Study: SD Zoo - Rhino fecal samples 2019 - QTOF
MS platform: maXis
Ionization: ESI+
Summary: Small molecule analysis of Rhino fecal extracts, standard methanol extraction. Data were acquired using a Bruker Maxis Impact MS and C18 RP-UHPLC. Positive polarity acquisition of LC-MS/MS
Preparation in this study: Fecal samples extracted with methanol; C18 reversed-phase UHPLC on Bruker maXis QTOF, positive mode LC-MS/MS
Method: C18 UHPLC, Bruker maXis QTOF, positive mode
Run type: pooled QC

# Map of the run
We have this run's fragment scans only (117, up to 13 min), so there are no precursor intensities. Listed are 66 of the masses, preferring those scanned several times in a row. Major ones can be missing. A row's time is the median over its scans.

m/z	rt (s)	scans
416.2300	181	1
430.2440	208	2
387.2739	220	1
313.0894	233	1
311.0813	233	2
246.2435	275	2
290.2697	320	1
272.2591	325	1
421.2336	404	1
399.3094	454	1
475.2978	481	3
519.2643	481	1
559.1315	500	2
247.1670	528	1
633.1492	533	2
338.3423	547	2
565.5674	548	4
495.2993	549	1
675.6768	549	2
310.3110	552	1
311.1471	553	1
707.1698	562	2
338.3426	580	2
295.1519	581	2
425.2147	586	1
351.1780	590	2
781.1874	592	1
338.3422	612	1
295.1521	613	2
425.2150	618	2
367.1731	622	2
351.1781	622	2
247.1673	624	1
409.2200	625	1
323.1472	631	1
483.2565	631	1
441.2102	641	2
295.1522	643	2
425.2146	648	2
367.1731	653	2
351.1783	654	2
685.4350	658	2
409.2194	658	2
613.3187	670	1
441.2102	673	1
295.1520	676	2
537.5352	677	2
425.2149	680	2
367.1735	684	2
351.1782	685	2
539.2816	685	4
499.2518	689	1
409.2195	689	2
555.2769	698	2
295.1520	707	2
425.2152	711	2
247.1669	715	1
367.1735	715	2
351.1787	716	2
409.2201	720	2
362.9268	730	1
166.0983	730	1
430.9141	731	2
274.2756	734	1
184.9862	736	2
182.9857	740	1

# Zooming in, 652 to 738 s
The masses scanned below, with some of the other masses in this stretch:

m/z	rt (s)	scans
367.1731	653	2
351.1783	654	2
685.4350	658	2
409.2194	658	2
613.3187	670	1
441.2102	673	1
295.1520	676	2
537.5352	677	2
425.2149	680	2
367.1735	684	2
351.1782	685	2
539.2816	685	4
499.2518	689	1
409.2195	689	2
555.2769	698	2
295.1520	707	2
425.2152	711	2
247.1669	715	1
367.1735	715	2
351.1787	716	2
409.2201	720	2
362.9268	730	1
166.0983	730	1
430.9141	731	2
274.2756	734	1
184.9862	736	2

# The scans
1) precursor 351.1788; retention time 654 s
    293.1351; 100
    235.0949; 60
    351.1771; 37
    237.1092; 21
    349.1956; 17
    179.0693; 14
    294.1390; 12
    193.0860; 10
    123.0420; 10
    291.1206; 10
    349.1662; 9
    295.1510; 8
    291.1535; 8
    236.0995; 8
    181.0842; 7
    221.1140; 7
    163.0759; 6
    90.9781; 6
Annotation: Ion C17H28NaO6+, likely [M+Na]+ of C17H28O6; structure open. Confidence 0.83.
Peak formulas, by exact mass: 90.9781: C3NaO2+; 163.0759: C10H11O2+; 221.1140: C11H18NaO3+ (C6H10O3 lost); 235.0949: C11H16NaO4+ (C6H12O2 lost); 291.1206: C14H20NaO5+ (C3H8O lost); 293.1351: C14H22NaO5+ (C3H6O lost); 295.1510: C14H24NaO5+ (C3H4O lost); 351.1771: C17H28NaO6+ precursor

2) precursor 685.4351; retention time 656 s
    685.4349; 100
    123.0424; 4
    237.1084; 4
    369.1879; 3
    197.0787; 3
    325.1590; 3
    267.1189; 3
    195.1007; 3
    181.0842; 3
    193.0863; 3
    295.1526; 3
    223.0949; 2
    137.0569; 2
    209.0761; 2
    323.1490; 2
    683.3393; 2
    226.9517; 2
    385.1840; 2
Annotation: Best ion formula, uncertain: C42H63NaO4P+. Another ion of the same compound would help confirm this.

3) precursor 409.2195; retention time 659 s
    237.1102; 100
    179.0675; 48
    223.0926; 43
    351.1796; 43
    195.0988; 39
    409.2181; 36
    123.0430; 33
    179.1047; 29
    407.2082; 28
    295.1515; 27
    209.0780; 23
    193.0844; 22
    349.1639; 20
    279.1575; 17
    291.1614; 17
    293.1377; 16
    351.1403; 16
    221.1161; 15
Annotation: Best ion formula, uncertain: C20H34NaO7+. This spectrum alone may not be enough to confirm it. Confidence 0.68.
Peak formulas, by exact mass: 179.1047: C9H16NaO2+; 223.0926: C10H16NaO4+ (C10H18O3 lost); 291.1614: C17H23O4+; 293.1377: C14H22NaO5+ (C6H12O2 lost); 295.1515: C14H24NaO5+ (C6H10O2 lost); 349.1639: C17H26NaO6+ (C3H8O lost); 351.1403: C16H24NaO7+ (C4H10 lost); 409.2181: C20H34NaO7+ precursor

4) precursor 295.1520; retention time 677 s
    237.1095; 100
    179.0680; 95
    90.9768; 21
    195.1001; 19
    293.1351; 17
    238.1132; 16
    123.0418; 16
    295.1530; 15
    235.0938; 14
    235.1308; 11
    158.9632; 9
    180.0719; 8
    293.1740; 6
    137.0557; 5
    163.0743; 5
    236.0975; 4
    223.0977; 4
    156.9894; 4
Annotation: Best ion formula, uncertain: C14H24NaO5+. Confidence 0.80.
Chance of each structure for C14H24O5 [M+Na]+: 1,2-bis[(4S)-2,2-dimethyl-1,3-dioxolan-4-yl]but-3-en-2-ol, C=CC(O)(CC1COC(C)(C)O1)C1COC(C)(C)O1 16%; none of these 84%
Peak formulas, by exact mass: 163.0743: C8H12NaO2+ (C6H12O3 lost); 235.0938: C11H16NaO4+ (C3H8O lost); 295.1530: C14H24NaO5+ precursor

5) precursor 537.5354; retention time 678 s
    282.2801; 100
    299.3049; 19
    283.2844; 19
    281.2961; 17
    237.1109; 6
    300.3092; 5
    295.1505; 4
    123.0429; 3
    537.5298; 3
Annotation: [M+H]+ of C34H68N2O2; a weak lead is N-[2-(hexadecanoylamino)ethyl]hexadecanamide, CCCCCCCCCCCCCCCC(=O)NCCNC(=O)CCCCCCCCCCCCCCC or something close to it. Confidence 0.66.
Peak formulas, by exact mass: 281.2961: C18H37N2+; 282.2801: C18H36NO+; 299.3049: C18H39N2O+; 537.5298: C34H69N2O2+ precursor

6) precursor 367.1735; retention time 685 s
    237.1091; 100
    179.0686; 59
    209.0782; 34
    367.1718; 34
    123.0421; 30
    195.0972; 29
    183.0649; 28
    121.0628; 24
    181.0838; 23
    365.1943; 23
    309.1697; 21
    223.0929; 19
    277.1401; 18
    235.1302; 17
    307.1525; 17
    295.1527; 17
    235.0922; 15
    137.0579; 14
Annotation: Ion C17H28NaO7+, likely [M+Na]+ of C17H28O7; structure open. This scan alone may not settle the call. Confidence 0.78.
Peak formulas, by exact mass: 121.0628: C6H10NaO+; 137.0579: C6H10NaO2+; 183.0649: C9H11O4+ (C8H17NaO3 lost); 223.0929: C10H16NaO4+ (C7H12O3 lost); 277.1401: C14H22NaO4+ (C3H6O3 lost); 307.1525: C15H24NaO5+ (C2H4O2 lost); 367.1718: C17H28NaO7+ precursor

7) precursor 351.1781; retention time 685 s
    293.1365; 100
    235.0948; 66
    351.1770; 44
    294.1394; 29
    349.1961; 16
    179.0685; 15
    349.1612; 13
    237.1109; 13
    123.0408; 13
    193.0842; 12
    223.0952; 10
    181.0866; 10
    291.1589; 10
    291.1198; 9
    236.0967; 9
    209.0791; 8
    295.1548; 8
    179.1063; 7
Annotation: Ion C17H28NaO6+, likely [M+Na]+ of C17H28O6; structure open. Confidence 0.84.
Peak formulas, by exact mass: 179.1063: C11H15O2+ (C6H13NaO4 lost); 235.0948: C11H16NaO4+ (C6H12O2 lost); 291.1198: C14H20NaO5+ (C3H8O lost); 295.1548: C16H23O5+; 351.1770: C17H28NaO6+ precursor

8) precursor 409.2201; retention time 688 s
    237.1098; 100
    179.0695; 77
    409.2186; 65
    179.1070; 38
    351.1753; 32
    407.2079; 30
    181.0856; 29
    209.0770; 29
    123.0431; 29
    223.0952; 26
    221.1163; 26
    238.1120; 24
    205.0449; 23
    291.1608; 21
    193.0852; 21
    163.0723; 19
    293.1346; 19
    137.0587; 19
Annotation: Best ion formula, uncertain: C20H34NaO7+. This scan alone may not settle the call. Confidence 0.56.
Peak formulas, by exact mass: 163.0723: C8H12NaO2+; 179.1070: C11H15O2+; 291.1608: C17H23O4+; 293.1346: C14H22NaO5+ (C6H12O2 lost); 351.1753: C17H28NaO6+ (C3H6O lost); 409.2186: C20H34NaO7+ precursor

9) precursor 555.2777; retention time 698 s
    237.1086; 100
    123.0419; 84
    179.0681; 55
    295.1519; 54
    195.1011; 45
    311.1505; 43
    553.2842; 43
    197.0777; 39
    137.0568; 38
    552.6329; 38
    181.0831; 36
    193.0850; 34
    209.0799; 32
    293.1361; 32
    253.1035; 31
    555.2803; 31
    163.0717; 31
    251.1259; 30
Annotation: Ranked ion formulas (unconfirmed): C26H44NaO11+ 0.10. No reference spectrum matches.

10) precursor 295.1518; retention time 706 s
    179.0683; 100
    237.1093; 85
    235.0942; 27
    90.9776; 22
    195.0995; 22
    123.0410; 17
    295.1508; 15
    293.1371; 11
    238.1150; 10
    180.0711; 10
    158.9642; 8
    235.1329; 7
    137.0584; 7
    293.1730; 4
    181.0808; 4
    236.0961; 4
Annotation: Best ion formula, uncertain: C14H24NaO5+. Confidence 0.80.
Chance of each structure for C14H24O5 [M+Na]+: 1,2-bis[(4S)-2,2-dimethyl-1,3-dioxolan-4-yl]but-3-en-2-ol, C=CC(O)(CC1COC(C)(C)O1)C1COC(C)(C)O1 16%; none of these 84%
Peak formulas, by exact mass: 137.0584: C6H10NaO2+ (C8H14O3 lost); 235.0942: C11H16NaO4+ (C3H8O lost); 295.1508: C14H24NaO5+ precursor

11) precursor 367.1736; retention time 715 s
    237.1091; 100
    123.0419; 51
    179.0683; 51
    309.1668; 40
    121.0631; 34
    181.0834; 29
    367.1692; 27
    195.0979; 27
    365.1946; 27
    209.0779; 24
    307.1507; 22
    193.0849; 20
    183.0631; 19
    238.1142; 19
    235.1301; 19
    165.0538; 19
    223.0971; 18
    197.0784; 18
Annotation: Ion C17H28NaO7+, likely [M+Na]+ of C17H28O7; structure open. This scan alone may not settle the call. Confidence 0.75.
Peak formulas, by exact mass: 121.0631: C6H10NaO+; 165.0538: C9H9O3+; 183.0631: C7H12NaO4+ (C10H16O3 lost); 197.0784: C8H14NaO4+ (C9H14O3 lost); 223.0971: C12H15O4+; 307.1507: C15H24NaO5+ (C2H4O2 lost); 309.1668: C15H26NaO5+ (C2H2O2 lost); 367.1692: C17H28NaO7+ precursor

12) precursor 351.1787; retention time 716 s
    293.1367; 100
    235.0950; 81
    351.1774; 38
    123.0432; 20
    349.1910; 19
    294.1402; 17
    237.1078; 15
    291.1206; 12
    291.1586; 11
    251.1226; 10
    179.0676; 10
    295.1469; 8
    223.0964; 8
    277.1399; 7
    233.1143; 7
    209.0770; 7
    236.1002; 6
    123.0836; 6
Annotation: Ion C17H28NaO6+, likely [M+Na]+ of C17H28O6; structure open. Confidence 0.85.
Peak formulas, by exact mass: 223.0964: C12H15O4+; 233.1143: C12H18NaO3+ (C5H10O3 lost); 235.0950: C11H16NaO4+ (C6H12O2 lost); 277.1399: C14H22NaO4+ (C3H6O2 lost); 291.1206: C14H20NaO5+ (C3H8O lost); 351.1774: C17H28NaO6+ precursor

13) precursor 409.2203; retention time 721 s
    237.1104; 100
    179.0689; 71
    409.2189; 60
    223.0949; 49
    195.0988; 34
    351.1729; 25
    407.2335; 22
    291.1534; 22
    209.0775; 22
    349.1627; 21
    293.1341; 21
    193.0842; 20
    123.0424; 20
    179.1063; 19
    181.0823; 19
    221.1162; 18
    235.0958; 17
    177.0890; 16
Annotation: Best ion formula, uncertain: C20H34NaO7+. This scan alone may not settle the call. Confidence 0.64.
Peak formulas, by exact mass: 177.0890: C9H14NaO2+; 179.1063: C11H15O2+; 235.0958: C11H16NaO4+ (C9H18O3 lost); 293.1341: C14H22NaO5+ (C6H12O2 lost); 349.1627: C17H26NaO6+ (C3H8O lost); 409.2189: C20H34NaO7+ precursor

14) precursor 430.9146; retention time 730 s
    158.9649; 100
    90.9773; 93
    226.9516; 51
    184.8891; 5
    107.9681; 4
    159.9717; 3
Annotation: Reads as salt cluster ion. Confidence 0.84.

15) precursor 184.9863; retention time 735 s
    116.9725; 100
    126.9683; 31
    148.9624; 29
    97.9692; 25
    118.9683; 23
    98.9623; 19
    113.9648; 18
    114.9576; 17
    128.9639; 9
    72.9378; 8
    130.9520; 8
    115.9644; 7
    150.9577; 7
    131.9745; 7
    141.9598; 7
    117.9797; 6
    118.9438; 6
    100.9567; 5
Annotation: Reads as inorganic or metal-containing ion. Confidence 0.80.

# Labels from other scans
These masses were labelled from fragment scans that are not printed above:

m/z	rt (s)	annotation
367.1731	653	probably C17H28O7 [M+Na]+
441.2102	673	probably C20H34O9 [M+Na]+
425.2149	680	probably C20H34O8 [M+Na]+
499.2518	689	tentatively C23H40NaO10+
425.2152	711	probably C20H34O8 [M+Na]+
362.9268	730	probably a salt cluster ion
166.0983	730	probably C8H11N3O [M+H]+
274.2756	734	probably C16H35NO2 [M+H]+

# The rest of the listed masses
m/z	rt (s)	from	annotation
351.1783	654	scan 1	probably C17H28O6 [M+Na]+
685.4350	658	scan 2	tentatively C42H63NaO4P+
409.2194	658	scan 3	tentatively C20H34NaO7+
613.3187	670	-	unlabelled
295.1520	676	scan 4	tentatively C14H24NaO5+
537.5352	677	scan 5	tentatively N-[2-(hexadecanoylamino)ethyl]hexadecanamide or an isomer, C34H68N2O2 [M+H]+, usually a lab contaminant
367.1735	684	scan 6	probably C17H28O7 [M+Na]+
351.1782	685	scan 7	probably C17H28O6 [M+Na]+
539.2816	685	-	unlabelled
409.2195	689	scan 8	tentatively C20H34NaO7+
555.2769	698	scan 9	unlabelled
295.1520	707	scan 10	tentatively C14H24NaO5+
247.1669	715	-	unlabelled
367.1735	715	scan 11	probably C17H28O7 [M+Na]+
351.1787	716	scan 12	probably C17H28O6 [M+Na]+
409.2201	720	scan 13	tentatively C20H34NaO7+
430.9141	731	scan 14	probably a salt cluster ion
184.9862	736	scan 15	probably an inorganic or metal-containing ion